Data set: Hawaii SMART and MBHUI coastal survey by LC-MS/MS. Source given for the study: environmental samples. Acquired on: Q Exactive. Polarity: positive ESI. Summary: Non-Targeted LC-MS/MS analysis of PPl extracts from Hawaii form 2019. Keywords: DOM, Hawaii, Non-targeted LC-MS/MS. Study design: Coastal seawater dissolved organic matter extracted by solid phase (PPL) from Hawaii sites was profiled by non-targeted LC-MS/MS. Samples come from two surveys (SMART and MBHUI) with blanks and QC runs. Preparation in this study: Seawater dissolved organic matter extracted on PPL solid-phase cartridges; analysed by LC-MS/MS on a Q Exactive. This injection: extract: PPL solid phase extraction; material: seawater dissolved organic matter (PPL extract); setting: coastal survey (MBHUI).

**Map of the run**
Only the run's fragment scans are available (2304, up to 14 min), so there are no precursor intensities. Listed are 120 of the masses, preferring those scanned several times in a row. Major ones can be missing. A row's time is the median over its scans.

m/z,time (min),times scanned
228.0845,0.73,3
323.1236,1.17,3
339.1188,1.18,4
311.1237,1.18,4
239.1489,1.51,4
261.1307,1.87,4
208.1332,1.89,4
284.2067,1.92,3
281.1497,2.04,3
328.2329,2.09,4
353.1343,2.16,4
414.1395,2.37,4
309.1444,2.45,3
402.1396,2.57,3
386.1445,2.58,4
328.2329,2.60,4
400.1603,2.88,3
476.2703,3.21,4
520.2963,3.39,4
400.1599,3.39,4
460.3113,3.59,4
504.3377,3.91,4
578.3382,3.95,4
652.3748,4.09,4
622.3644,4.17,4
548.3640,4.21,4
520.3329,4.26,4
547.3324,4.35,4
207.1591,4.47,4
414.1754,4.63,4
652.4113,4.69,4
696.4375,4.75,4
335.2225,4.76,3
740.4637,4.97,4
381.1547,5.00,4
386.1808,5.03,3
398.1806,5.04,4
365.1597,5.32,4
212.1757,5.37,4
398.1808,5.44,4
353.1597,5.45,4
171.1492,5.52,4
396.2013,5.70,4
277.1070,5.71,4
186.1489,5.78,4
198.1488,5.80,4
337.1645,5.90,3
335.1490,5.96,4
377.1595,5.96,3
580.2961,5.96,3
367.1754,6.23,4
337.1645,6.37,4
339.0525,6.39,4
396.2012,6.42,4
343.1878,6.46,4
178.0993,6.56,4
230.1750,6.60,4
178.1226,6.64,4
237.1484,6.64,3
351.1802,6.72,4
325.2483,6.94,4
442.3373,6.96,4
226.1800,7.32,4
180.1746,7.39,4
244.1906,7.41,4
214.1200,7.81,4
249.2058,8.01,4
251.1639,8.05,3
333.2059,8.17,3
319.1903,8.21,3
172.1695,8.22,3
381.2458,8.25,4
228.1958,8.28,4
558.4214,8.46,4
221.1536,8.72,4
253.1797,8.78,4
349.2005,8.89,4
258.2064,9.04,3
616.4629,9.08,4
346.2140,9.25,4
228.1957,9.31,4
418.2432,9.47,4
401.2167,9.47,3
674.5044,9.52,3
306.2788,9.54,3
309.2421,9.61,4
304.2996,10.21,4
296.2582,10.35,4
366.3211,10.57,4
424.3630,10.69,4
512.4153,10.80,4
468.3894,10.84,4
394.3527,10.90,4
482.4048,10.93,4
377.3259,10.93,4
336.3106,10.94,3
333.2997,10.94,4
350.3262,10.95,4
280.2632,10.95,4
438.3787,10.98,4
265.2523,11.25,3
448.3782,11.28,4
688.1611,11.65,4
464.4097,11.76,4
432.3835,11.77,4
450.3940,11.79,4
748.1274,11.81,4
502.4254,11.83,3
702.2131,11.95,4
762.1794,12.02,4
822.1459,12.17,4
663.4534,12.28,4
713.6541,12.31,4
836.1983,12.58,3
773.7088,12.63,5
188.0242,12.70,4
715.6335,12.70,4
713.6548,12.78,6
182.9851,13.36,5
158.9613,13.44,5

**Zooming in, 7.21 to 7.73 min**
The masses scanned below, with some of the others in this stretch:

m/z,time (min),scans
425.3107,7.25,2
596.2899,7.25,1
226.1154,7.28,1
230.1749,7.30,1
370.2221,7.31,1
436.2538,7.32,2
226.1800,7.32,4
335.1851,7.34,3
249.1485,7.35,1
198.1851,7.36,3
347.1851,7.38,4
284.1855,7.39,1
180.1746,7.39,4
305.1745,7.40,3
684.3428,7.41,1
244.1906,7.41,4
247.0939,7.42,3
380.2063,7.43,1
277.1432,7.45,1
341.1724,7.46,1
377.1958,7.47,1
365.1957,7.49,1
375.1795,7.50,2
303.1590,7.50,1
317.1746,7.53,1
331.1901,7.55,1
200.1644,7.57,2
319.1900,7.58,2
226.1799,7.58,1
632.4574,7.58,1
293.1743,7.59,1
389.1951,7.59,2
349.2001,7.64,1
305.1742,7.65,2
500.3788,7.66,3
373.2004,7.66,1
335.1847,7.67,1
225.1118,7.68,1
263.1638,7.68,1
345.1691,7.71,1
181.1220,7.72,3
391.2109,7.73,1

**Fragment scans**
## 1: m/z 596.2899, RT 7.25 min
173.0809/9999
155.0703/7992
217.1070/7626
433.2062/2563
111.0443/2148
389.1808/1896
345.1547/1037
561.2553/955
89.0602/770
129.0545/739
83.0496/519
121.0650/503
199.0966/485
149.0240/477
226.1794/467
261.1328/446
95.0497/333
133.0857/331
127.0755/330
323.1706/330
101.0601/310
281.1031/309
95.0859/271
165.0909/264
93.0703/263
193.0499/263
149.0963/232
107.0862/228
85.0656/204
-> Likely formula C26H42O14 ([M+NH4]+, ion C26H46NO14+). Class: Carboxylic acids and derivatives.
Peak formulas, by exact mass:
  561.2553 C26H41O13+ loss of H2O + NH3
  389.1808 C18H29O9+
  345.1547 C16H25O8+
  217.1070 C10H17O5+
  199.0966 C10H15O4+
  173.0809 C8H13O4+
  155.0703 C8H11O3+
  149.0240 C8H5O3+
  129.0545 C6H9O3+
  121.0650 C8H9O+
  111.0443 C6H7O2+
  89.0602 C4H9O2+
  83.0496 C5H7O+
Chance of each structure for C26H42O14 [M+NH4]+:
  19% O=C(O)CCCCC(=O)OCCOCCOC(=O)CCCCC(=O)OCCOCCOC(=O)CCCCC(=O)O (in silico)
  81% not listed

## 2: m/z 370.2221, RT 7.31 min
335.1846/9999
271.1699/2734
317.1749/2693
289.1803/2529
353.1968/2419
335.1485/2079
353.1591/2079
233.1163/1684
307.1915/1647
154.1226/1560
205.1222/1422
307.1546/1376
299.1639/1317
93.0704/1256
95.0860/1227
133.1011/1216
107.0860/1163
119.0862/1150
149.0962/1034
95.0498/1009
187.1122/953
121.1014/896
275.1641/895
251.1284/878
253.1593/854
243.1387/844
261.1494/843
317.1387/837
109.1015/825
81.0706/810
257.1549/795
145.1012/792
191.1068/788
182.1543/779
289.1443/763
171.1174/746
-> Likely formula C19H28O6 ([M+NH4]+, ion C19H32NO6+).
Peak formulas, by exact mass:
  353.1968 C19H29O6+ loss of NH3
  317.1749 C19H25O4+ loss of 2 H2O + NH3
  307.1915 C18H27O4+ loss of CH5NO2
  307.1546 C17H23O5+
  289.1803 C18H25O3+
  289.1443 C17H21O4+
  271.1699 C18H23O2+
  261.1494 C16H21O3+
  257.1549 C17H21O2+
  253.1593 C18H21O+
  251.1284 C14H19O4+
  243.1387 C16H19O2+
  205.1222 C13H17O2+
  191.1068 C12H15O2+
  187.1122 C13H15O+
  182.1543 C11H20NO+
  171.1174 C13H15+
  154.1226 C9H16NO+
  149.0962 C10H13O+
  145.1012 C11H13+
  133.1011 C10H13+
  121.1014 C9H13+
  119.0862 C9H11+
  109.1015 C8H13+
  107.0860 C8H11+
  95.0860 C7H11+
  95.0498 C6H7O+
  93.0704 C7H9+
  81.0706 C6H9+

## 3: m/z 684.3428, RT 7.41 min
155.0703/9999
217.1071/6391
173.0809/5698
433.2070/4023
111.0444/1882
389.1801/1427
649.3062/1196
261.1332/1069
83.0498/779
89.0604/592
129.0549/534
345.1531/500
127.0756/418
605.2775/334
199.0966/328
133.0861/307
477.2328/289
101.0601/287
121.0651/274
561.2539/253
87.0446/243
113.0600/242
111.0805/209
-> Likely formula C30H50O16 ([M+NH4]+, ion C30H54NO16+). Class: Carboxylic acids and derivatives.
Peak formulas, by exact mass:
  433.2070 C20H33O10+
  261.1332 C12H21O6+
  217.1071 C10H17O5+
  173.0809 C8H13O4+
  155.0703 C8H11O3+
  129.0549 C6H9O3+
  127.0756 C7H11O2+
  111.0444 C6H7O2+
  89.0604 C4H9O2+
  83.0498 C5H7O+

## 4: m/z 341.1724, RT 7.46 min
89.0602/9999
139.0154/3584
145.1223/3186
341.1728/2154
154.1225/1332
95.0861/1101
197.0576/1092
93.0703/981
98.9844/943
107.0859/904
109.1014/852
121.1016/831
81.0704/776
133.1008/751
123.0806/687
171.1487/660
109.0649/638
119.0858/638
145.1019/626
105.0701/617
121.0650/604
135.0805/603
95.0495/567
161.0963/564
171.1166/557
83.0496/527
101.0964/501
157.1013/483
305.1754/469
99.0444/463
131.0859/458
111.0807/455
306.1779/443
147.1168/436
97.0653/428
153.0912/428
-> The ion is C19H26NaO4+. This ion alone may not settle the call.
Peak formulas, by exact mass:
  341.1728 C19H26NaO4+ (precursor)
  305.1754 C18H25O4+ loss of CHNa
  197.0576 C11H10NaO2+
  171.1166 C13H15+
  161.0963 C11H13O+
  157.1013 C12H13+
  153.0912 C9H13O2+
  147.1168 C11H15+
  145.1223 C8H17O2+
  145.1019 C11H13+
  135.0805 C9H11O+
  133.1008 C10H13+
  131.0859 C10H11+
  123.0806 C8H11O+
  121.1016 C9H13+
  121.0650 C8H9O+
  119.0858 C9H11+
  111.0807 C7H11O+
  109.1014 C8H13+
  109.0649 C7H9O+
  107.0859 C8H11+
  105.0701 C8H9+
  101.0964 C6H13O+
  99.0444 C5H7O2+
  97.0653 C6H9O+
  95.0861 C7H11+
  95.0495 C6H7O+
  93.0703 C7H9+
  83.0496 C5H7O+
  81.0704 C6H9+

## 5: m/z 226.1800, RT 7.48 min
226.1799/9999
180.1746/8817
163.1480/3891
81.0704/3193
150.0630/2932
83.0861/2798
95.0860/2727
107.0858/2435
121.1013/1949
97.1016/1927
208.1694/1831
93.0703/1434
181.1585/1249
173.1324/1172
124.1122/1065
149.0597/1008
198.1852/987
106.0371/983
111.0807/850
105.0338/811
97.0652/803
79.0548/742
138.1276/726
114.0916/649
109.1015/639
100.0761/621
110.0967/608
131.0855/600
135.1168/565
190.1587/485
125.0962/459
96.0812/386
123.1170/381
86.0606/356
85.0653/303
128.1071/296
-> The ion is C13H24NO2+.
Peak formulas, by exact mass:
  226.1799 C13H24NO2+ (precursor)
  208.1694 C13H22NO+ loss of H2O
  198.1852 C12H24NO+ loss of CO
  190.1587 C13H20N+ loss of 2 H2O
  181.1585 C12H21O+ loss of CH3NO
  180.1746 C12H22N+ loss of CH2O2
  173.1324 C13H17+ loss of 2 H2O + NH3
  163.1480 C12H19+ loss of CH5NO2
  138.1276 C9H16N+ loss of C4H8O2
  135.1168 C10H15+ loss of C3H9NO2
  131.0855 C10H11+
  125.0962 C8H13O+
  124.1122 C8H14N+
  123.1170 C9H15+
  121.1013 C9H13+
  114.0916 C6H12NO+
  111.0807 C7H11O+
  110.0967 C7H12N+
  109.1015 C8H13+
  107.0858 C8H11+
  105.0338 C7H5O+
  100.0761 C5H10NO+
  97.1016 C7H13+
  97.0652 C6H9O+
  96.0812 C6H10N+
  95.0860 C7H11+
  93.0703 C7H9+
  86.0606 C4H8NO+
  83.0861 C6H11+
  81.0704 C6H9+
  79.0548 C6H7+
Chance of each structure:
  9% 13-amino-13-oxotridecanoic acid, NC(=O)CCCCCCCCCCCC(=O)O as [M+H-H2O]+ (in silico)
  3% azacyclotetradecane-2,14-dione, O=C1CCCCCCCCCCCC(=O)N1 as [M+H]+
  3% 12-(methylamino)-12-oxododecanoic acid, CNC(=O)CCCCCCCCCCC(=O)O as [M+H-H2O]+
  85% not listed

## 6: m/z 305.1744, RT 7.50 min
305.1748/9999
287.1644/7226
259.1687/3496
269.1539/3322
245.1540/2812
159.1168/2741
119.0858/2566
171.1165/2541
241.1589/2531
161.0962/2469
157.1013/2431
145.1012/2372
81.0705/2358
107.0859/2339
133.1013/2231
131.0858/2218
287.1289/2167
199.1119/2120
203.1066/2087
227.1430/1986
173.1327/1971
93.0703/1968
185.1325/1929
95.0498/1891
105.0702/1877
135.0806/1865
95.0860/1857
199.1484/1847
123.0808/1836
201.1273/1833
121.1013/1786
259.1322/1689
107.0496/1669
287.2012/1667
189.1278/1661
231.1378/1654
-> The ion is C18H25O4+.
Peak formulas, by exact mass:
  305.1748 C18H25O4+ (precursor)
  287.1644 C18H23O3+ loss of H2O
  269.1539 C18H21O2+ loss of 2 H2O
  245.1540 C16H21O2+ loss of C2H4O2
  241.1589 C17H21O+ loss of CH2O2 + H2O
  231.1378 C15H19O2+ loss of C3H6O2
  227.1430 C16H19O+ loss of C2H6O3
  203.1066 C13H15O2+
  201.1273 C14H17O+
  199.1484 C15H19+
  199.1119 C14H15O+
  189.1278 C13H17O+
  185.1325 C14H17+
  173.1327 C13H17+
  171.1165 C13H15+
  161.0962 C11H13O+
  159.1168 C12H15+
  157.1013 C12H13+
  145.1012 C11H13+
  135.0806 C9H11O+
  133.1013 C10H13+
  131.0858 C10H11+
  123.0808 C8H11O+
  121.1013 C9H13+
  119.0858 C9H11+
  107.0859 C8H11+
  107.0496 C7H7O+
  105.0702 C8H9+
  95.0860 C7H11+
  95.0498 C6H7O+
  93.0703 C7H9+
  81.0705 C6H9+

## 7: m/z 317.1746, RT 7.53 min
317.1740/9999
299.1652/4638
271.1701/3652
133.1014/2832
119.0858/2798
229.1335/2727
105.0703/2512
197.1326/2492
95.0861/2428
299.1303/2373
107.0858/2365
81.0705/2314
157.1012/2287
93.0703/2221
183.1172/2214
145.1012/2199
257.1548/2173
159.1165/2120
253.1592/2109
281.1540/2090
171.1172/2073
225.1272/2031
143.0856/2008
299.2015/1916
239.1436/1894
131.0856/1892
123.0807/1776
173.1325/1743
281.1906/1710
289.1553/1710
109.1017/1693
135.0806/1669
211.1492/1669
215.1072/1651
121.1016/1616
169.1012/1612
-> The ion is C19H25O4+.
Peak formulas, by exact mass:
  317.1740 C19H25O4+ (precursor)
  299.1652 C19H23O3+ loss of H2O
  281.1540 C19H21O2+ loss of 2 H2O
  271.1701 C18H23O2+ loss of CH2O2
  257.1548 C17H21O2+ loss of C2H4O2
  253.1592 C18H21O+ loss of CH2O2 + H2O
  239.1436 C17H19O+ loss of C2H6O3
  225.1272 C16H17O+ loss of C3H8O3
  215.1072 C14H15O2+
  211.1492 C16H19+
  197.1326 C15H17+
  183.1172 C14H15+
  173.1325 C13H17+
  171.1172 C13H15+
  169.1012 C13H13+
  159.1165 C12H15+
  157.1012 C12H13+
  145.1012 C11H13+
  143.0856 C11H11+
  135.0806 C9H11O+
  133.1014 C10H13+
  131.0856 C10H11+
  123.0807 C8H11O+
  121.1016 C9H13+
  119.0858 C9H11+
  109.1017 C8H13+
  107.0858 C8H11+
  105.0703 C8H9+
  95.0861 C7H11+
  93.0703 C7H9+
  81.0705 C6H9+

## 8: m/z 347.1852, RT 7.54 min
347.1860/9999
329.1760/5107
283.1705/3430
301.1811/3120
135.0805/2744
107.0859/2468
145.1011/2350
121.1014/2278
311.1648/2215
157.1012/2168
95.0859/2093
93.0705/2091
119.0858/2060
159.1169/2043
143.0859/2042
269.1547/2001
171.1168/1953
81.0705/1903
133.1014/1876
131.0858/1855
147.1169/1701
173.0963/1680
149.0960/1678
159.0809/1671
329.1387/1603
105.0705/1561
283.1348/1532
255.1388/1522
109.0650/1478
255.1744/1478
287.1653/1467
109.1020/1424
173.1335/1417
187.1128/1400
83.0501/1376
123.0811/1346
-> The ion is C20H27O5+.
Peak formulas, by exact mass:
  347.1860 C20H27O5+ (precursor)
  329.1760 C20H25O4+ loss of H2O
  311.1648 C20H23O3+ loss of 2 H2O
  301.1811 C19H25O3+ loss of CH2O2
  287.1653 C18H23O3+ loss of C2H4O2
  283.1705 C19H23O2+ loss of CH2O2 + H2O
  283.1348 C18H19O3+
  269.1547 C18H21O2+ loss of C2H6O3
  255.1744 C18H23O+ loss of C2H4O4
  255.1388 C17H19O2+ loss of C3H8O3
  187.1128 C13H15O+
  173.1335 C13H17+
  173.0963 C12H13O+
  171.1168 C13H15+
  159.1169 C12H15+
  159.0809 C11H11O+
  157.1012 C12H13+
  149.0960 C10H13O+
  147.1169 C11H15+
  145.1011 C11H13+
  143.0859 C11H11+
  135.0805 C9H11O+
  133.1014 C10H13+
  131.0858 C10H11+
  123.0811 C8H11O+
  121.1014 C9H13+
  119.0858 C9H11+
  109.1020 C8H13+
  109.0650 C7H9O+
  107.0859 C8H11+
  105.0705 C8H9+
  95.0859 C7H11+
  93.0705 C7H9+
  83.0501 C5H7O+
  81.0705 C6H9+

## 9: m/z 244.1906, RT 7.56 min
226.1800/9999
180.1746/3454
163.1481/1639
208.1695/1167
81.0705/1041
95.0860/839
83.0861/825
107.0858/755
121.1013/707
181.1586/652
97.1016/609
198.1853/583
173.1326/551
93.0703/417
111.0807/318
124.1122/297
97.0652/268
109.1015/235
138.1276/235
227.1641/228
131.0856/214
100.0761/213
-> Likely formula C13H25NO3 ([M+H]+, ion C13H26NO3+). Class: Fatty Acyls.
Peak formulas, by exact mass:
  226.1800 C13H24NO2+ loss of H2O
  208.1695 C13H22NO+ loss of 2 H2O
  198.1853 C12H24NO+ loss of CH2O2
  181.1586 C12H21O+ loss of CH5NO2
  180.1746 C12H22N+ loss of CH2O2 + H2O
  173.1326 C13H17+
  163.1481 C12H19+
  121.1013 C9H13+
  107.0858 C8H11+
  97.1016 C7H13+
  95.0860 C7H11+
  93.0703 C7H9+
  83.0861 C6H11+
  81.0705 C6H9+
Chance of each structure for C13H25NO3 [M+H]+:
  21% 13-amino-13-oxotridecanoic acid, NC(=O)CCCCCCCCCCCC(=O)O (in silico)
  79% not listed

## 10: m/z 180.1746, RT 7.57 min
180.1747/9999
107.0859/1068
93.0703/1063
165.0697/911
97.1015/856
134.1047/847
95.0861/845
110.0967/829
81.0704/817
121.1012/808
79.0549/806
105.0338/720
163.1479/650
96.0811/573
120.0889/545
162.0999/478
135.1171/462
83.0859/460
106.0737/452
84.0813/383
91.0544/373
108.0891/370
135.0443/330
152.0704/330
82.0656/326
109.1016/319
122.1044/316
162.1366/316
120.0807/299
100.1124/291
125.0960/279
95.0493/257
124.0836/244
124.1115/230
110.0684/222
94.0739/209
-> The ion is C12H22N+. May be an in-source fragment.
Peak formulas, by exact mass:
  180.1747 C12H22N+ (precursor)
  163.1479 C12H19+ loss of NH3
  135.1171 C10H15+ loss of C2H7N
  121.1012 C9H13+ loss of C3H9N
  110.0967 C7H12N+ loss of C5H10
  109.1016 C8H13+ loss of C4H9N
  107.0859 C8H11+ loss of C4H11N
  100.1124 C6H14N+ loss of C6H8
  97.1015 C7H13+ loss of C5H9N
  96.0811 C6H10N+ loss of C6H12
  95.0861 C7H11+ loss of C5H11N
  93.0703 C7H9+ loss of C5H13N
  91.0544 C7H7+
  84.0813 C5H10N+ loss of C7H12
  83.0859 C6H11+ loss of C6H11N
  82.0656 C5H8N+ loss of C7H14
  81.0704 C6H9+ loss of C6H13N
  79.0549 C6H7+

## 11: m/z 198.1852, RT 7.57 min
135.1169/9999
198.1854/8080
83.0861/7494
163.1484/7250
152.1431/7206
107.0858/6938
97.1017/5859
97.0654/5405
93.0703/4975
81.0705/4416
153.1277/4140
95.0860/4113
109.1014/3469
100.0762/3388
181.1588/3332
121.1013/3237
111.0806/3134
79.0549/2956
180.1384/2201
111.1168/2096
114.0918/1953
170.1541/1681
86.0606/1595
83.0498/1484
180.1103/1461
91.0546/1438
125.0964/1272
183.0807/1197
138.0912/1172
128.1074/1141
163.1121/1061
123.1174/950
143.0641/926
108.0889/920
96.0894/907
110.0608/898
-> The ion is C12H24NO+.
Peak formulas, by exact mass:
  198.1854 C12H24NO+ (precursor)
  181.1588 C12H21O+ loss of NH3
  170.1541 C10H20NO+ loss of C2H4
  163.1484 C12H19+ loss of H2O + NH3
  153.1277 C10H17O+ loss of C2H7N
  152.1431 C10H18N+ loss of C2H6O
  135.1169 C10H15+
  128.1074 C7H14NO+ loss of C5H10
  125.0964 C8H13O+ loss of C4H11N
  123.1174 C9H15+ loss of C3H9NO
  121.1013 C9H13+
  114.0918 C6H12NO+ loss of C6H12
  111.1168 C8H15+ loss of C4H9NO
  111.0806 C7H11O+ loss of C5H13N
  109.1014 C8H13+ loss of C4H11NO
  107.0858 C8H11+
  100.0762 C5H10NO+ loss of C7H14
  97.1017 C7H13+
  97.0654 C6H9O+
  95.0860 C7H11+
  93.0703 C7H9+
  91.0546 C7H7+
  86.0606 C4H8NO+
  83.0861 C6H11+
  83.0498 C5H7O+
  81.0705 C6H9+
  79.0549 C6H7+

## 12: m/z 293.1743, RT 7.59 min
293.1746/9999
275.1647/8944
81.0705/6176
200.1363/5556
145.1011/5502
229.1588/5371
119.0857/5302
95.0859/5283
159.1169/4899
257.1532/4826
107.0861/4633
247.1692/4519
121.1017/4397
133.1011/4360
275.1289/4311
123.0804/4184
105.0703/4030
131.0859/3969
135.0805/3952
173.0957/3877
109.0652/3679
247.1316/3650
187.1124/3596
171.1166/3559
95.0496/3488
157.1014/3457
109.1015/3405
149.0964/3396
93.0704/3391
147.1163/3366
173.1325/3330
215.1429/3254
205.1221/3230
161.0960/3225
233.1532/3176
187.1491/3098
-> The ion is C17H25O4+.
Peak formulas, by exact mass:
  293.1746 C17H25O4+ (precursor)
  275.1647 C17H23O3+ loss of H2O
  247.1692 C16H23O2+ loss of CH2O2
  229.1588 C16H21O+ loss of CH2O2 + H2O
  215.1429 C15H19O+ loss of C2H6O3
  205.1221 C13H17O2+ loss of C4H8O2
  187.1491 C14H19+
  187.1124 C13H15O+
  173.1325 C13H17+
  173.0957 C12H13O+
  171.1166 C13H15+
  161.0960 C11H13O+
  159.1169 C12H15+
  157.1014 C12H13+
  149.0964 C10H13O+
  147.1163 C11H15+
  145.1011 C11H13+
  135.0805 C9H11O+
  133.1011 C10H13+
  131.0859 C10H11+
  123.0804 C8H11O+
  121.1017 C9H13+
  119.0857 C9H11+
  109.1015 C8H13+
  109.0652 C7H9O+
  107.0861 C8H11+
  105.0703 C8H9+
  95.0859 C7H11+
  95.0496 C6H7O+
  93.0704 C7H9+
  81.0705 C6H9+

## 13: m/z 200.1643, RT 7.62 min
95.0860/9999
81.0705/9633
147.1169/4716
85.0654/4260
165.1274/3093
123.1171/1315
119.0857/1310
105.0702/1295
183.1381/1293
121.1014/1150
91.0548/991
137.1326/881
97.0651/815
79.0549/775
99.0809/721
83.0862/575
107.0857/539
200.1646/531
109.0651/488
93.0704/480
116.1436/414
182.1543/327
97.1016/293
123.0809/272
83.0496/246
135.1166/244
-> The ion is C11H22NO2+.
Peak formulas, by exact mass:
  200.1646 C11H22NO2+ (precursor)
  183.1381 C11H19O2+ loss of NH3
  165.1274 C11H17O+ loss of H2O + NH3
  147.1169 C11H15+ loss of 2 H2O + NH3
  137.1326 C10H17+ loss of CH5NO2
  123.1171 C9H15+ loss of C2H7NO2
  121.1014 C9H13+
  119.0857 C9H11+
  116.1436 C7H18N+ loss of C4H4O2
  109.0651 C7H9O+
  107.0857 C8H11+
  105.0702 C8H9+
  99.0809 C6H11O+
  97.0651 C6H9O+
  95.0860 C7H11+
  93.0704 C7H9+
  91.0548 C7H7+
  85.0654 C5H9O+
  83.0862 C6H11+
  81.0705 C6H9+
  79.0549 C6H7+

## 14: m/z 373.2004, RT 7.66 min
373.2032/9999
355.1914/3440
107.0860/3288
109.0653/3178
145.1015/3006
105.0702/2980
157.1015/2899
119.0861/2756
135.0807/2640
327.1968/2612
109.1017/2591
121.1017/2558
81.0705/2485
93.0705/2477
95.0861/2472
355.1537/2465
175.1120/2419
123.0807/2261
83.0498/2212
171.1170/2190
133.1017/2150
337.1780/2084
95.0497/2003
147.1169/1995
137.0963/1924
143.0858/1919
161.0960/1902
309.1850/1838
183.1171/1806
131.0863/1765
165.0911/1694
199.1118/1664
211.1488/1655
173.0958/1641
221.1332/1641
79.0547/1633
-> The ion is C22H29O5+.
Peak formulas, by exact mass:
  373.2032 C22H29O5+ (precursor)
  355.1914 C22H27O4+ loss of H2O
  327.1968 C21H27O3+ loss of CH2O2
  309.1850 C21H25O2+ loss of CH2O2 + H2O
  221.1332 C17H17+
  211.1488 C16H19+
  199.1118 C14H15O+
  183.1171 C14H15+
  175.1120 C12H15O+
  173.0958 C12H13O+
  171.1170 C13H15+
  165.0911 C10H13O2+
  161.0960 C11H13O+
  157.1015 C12H13+
  147.1169 C11H15+
  145.1015 C11H13+
  143.0858 C11H11+
  137.0963 C9H13O+
  135.0807 C9H11O+
  133.1017 C10H13+
  131.0863 C10H11+
  123.0807 C8H11O+
  121.1017 C9H13+
  119.0861 C9H11+
  109.1017 C8H13+
  109.0653 C7H9O+
  107.0860 C8H11+
  105.0702 C8H9+
  95.0861 C7H11+
  95.0497 C6H7O+
  93.0705 C7H9+
  83.0498 C5H7O+
  81.0705 C6H9+
  79.0547 C6H7+

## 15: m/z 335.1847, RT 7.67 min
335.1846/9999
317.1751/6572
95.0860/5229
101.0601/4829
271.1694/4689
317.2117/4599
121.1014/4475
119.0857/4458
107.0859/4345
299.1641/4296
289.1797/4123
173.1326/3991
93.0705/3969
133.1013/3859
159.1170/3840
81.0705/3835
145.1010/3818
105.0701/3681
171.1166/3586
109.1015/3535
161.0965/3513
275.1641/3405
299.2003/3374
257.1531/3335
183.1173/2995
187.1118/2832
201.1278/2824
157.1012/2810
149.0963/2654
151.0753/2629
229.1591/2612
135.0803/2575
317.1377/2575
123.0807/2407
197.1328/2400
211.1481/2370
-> The ion is C19H27O5+.
Peak formulas, by exact mass:
  335.1846 C19H27O5+ (precursor)
  317.1751 C19H25O4+ loss of H2O
  271.1694 C18H23O2+ loss of CH2O2 + H2O
  229.1591 C16H21O+
  211.1481 C16H19+
  201.1278 C14H17O+
  197.1328 C15H17+
  187.1118 C13H15O+
  183.1173 C14H15+
  173.1326 C13H17+
  171.1166 C13H15+
  161.0965 C11H13O+
  159.1170 C12H15+
  157.1012 C12H13+
  151.0753 C9H11O2+
  149.0963 C10H13O+
  145.1010 C11H13+
  135.0803 C9H11O+
  133.1013 C10H13+
  123.0807 C8H11O+
  121.1014 C9H13+
  119.0857 C9H11+
  109.1015 C8H13+
  107.0859 C8H11+
  105.0701 C8H9+
  101.0601 C5H9O2+
  95.0860 C7H11+
  93.0705 C7H9+
  81.0705 C6H9+

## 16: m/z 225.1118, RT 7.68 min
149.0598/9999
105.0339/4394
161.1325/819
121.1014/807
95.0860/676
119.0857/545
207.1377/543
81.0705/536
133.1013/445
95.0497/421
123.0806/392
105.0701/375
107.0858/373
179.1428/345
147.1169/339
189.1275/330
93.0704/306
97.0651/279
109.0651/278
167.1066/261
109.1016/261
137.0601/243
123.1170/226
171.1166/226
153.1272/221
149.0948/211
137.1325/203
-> Likely formula C12H16O4 ([M+H]+, ion C12H17O4+). Class: Benzene and substituted derivatives.
Peak formulas, by exact mass:
  149.0598 C9H9O2+ loss of C3H8O2
  133.1013 C10H13+ loss of C2H4O4
  121.1014 C9H13+
  119.0857 C9H11+
  105.0339 C7H5O+
  95.0860 C7H11+
  95.0497 C6H7O+
  81.0705 C6H9+
Chance of each structure for C12H16O4 [M+H]+:
  48% 2-(2-methoxyethoxy)ethyl benzoate, COCCOCCOC(=O)c1ccccc1
  52% not listed

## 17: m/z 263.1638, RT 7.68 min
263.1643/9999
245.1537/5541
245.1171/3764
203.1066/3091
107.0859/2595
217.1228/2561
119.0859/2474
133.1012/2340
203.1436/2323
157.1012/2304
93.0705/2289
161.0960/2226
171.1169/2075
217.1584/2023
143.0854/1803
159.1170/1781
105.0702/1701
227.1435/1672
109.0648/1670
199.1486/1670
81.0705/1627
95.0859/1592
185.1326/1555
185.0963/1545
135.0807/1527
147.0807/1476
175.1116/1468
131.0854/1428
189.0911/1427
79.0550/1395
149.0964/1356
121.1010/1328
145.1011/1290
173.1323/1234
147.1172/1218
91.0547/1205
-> The ion is C16H23O3+.
Peak formulas, by exact mass:
  263.1643 C16H23O3+ (precursor)
  245.1537 C16H21O2+ loss of H2O
  227.1435 C16H19O+ loss of 2 H2O
  217.1584 C15H21O+ loss of CH2O2
  217.1228 C14H17O2+ loss of C2H6O
  203.1436 C14H19O+ loss of C2H4O2
  203.1066 C13H15O2+ loss of C3H8O
  199.1486 C15H19+ loss of CH2O2 + H2O
  189.0911 C12H13O2+ loss of C4H10O
  185.1326 C14H17+ loss of C2H6O3
  185.0963 C13H13O+
  175.1116 C12H15O+ loss of C4H8O2
  173.1323 C13H17+ loss of C3H6O3
  171.1169 C13H15+ loss of C3H8O3
  161.0960 C11H13O+
  159.1170 C12H15+
  157.1012 C12H13+
  149.0964 C10H13O+
  147.1172 C11H15+
  147.0807 C10H11O+
  145.1011 C11H13+
  143.0854 C11H11+
  135.0807 C9H11O+
  133.1012 C10H13+
  131.0854 C10H11+
  121.1010 C9H13+
  119.0859 C9H11+
  109.0648 C7H9O+
  107.0859 C8H11+
  105.0702 C8H9+
  95.0859 C7H11+
  93.0705 C7H9+
  91.0547 C7H7+
  81.0705 C6H9+
  79.0550 C6H7+

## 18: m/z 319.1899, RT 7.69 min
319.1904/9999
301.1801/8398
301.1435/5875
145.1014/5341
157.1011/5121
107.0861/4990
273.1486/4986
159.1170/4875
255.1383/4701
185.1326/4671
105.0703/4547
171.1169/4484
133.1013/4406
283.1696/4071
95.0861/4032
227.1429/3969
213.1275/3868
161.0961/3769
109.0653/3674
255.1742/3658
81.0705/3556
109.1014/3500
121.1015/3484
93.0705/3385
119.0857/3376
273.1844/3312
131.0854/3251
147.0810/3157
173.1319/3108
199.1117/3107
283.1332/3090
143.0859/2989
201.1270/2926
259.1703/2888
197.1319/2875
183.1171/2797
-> The ion is C19H27O4+.
Peak formulas, by exact mass:
  319.1904 C19H27O4+ (precursor)
  301.1801 C19H25O3+ loss of H2O
  283.1696 C19H23O2+ loss of 2 H2O
  273.1486 C17H21O3+ loss of C2H6O
  259.1703 C17H23O2+ loss of C2H4O2
  255.1383 C17H19O2+
  227.1429 C16H19O+ loss of C3H8O3
  213.1275 C15H17O+
  199.1117 C14H15O+
  185.1326 C14H17+
  183.1171 C14H15+
  171.1169 C13H15+
  161.0961 C11H13O+
  159.1170 C12H15+
  157.1011 C12H13+
  147.0810 C10H11O+
  145.1014 C11H13+
  143.0859 C11H11+
  133.1013 C10H13+
  131.0854 C10H11+
  121.1015 C9H13+
  119.0857 C9H11+
  109.1014 C8H13+
  109.0653 C7H9O+
  107.0861 C8H11+
  105.0703 C8H9+
  95.0861 C7H11+
  93.0705 C7H9+
  81.0705 C6H9+

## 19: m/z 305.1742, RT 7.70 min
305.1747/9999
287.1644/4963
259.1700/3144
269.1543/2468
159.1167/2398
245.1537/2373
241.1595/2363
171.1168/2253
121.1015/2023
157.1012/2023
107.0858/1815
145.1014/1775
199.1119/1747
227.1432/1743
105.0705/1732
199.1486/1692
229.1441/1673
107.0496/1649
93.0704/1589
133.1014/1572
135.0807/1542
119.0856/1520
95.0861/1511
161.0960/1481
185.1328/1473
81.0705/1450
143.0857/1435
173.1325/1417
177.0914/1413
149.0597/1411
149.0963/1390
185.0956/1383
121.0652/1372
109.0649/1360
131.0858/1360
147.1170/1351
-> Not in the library, but it fragments like parthenolide (C=C1C(=O)OC2C1CCC(C)=CCCC1(C)OC21) offset by +56.0262 = +C3H4O. Likely C18H24O4, observed as [M+H]+. The formula is firmer than the structure.
Peak formulas, by exact mass:
  305.1747 C18H25O4+ (precursor)
  287.1644 C18H23O3+ loss of H2O
  269.1543 C18H21O2+ loss of 2 H2O
  259.1700 C17H23O2+ loss of CH2O2
  245.1537 C16H21O2+ loss of C2H4O2
  241.1595 C17H21O+ loss of CH2O2 + H2O
  227.1432 C16H19O+ loss of C2H6O3
  199.1119 C14H15O+
  185.1328 C14H17+
  177.0914 C11H13O2+
  171.1168 C13H15+
  161.0960 C11H13O+
  159.1167 C12H15+
  157.1012 C12H13+
  149.0963 C10H13O+
  147.1170 C11H15+
  145.1014 C11H13+
  143.0857 C11H11+
  135.0807 C9H11O+
  133.1014 C10H13+
  131.0858 C10H11+
  121.1015 C9H13+
  121.0652 C8H9O+
  119.0856 C9H11+
  109.0649 C7H9O+
  107.0858 C8H11+
  105.0705 C8H9+
  95.0861 C7H11+
  93.0704 C7H9+
  81.0705 C6H9+

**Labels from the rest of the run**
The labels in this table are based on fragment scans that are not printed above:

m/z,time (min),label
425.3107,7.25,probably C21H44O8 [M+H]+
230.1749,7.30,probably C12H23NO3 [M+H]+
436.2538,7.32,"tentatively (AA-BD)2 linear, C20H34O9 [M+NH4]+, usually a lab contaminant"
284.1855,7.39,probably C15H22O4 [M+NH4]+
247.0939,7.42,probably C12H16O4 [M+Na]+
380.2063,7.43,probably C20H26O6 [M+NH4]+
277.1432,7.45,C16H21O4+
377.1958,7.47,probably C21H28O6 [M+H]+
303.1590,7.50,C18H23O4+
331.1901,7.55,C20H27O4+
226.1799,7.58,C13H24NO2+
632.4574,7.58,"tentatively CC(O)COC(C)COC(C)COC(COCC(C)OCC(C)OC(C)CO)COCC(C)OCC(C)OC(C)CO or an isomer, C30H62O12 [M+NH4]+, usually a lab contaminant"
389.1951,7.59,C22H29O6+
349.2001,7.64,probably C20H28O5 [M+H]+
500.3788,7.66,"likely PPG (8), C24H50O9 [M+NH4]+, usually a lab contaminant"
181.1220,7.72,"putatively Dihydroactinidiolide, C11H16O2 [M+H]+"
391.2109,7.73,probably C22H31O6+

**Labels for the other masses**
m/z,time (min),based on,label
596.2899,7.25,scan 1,probably C26H42O14 [M+NH4]+
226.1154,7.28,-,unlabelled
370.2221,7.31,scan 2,probably C19H28O6 [M+NH4]+
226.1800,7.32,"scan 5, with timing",probably [M+H-H2O]+ of the molecule that gives 244.1906 (C13H25NO3)
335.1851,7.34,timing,probably [M+H-H2O]+ of the molecule that gives 370.2221 (C19H28O6)
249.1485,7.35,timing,probably [M+H-H2O]+ of the molecule that gives 284.1855 (C15H22O4)
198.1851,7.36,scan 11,C12H24NO+
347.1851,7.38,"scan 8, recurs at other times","C20H27O5+ (perhaps background, or a peak's tail)"
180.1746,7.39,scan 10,C12H22N+
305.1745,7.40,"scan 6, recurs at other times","C18H25O4+ (perhaps background, or a peak's tail)"
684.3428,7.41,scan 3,probably C30H50O16 [M+NH4]+
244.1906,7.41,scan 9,probably C13H25NO3 [M+H]+
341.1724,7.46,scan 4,probably C19H26NaO4+
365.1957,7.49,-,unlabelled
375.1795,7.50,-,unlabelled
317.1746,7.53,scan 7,C19H25O4+
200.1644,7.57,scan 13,C11H22NO2+
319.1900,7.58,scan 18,C19H27O4+
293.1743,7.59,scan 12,C17H25O4+
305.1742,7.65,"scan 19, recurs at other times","probably C18H24O4 [M+H]+ (perhaps background, or a peak's tail)"
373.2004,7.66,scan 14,C22H29O5+
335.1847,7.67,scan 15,C19H27O5+
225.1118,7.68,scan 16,probably C12H16O4 [M+H]+
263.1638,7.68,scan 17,C16H23O3+
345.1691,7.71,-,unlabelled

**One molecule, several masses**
- At 7.31 min, 2 masses probably come from one molecule, C19H28O6: 370.2221 [M+NH4]+ and 335.1851 [M+H-H2O]+.
- At 7.39 min, 2 masses probably come from one molecule, C15H22O4: 284.1855 [M+NH4]+ and 249.1485 [M+H-H2O]+.
- At 7.41 min, 2 masses probably come from one molecule, C13H25NO3: 244.1906 [M+H]+ and 226.1800 [M+H-H2O]+.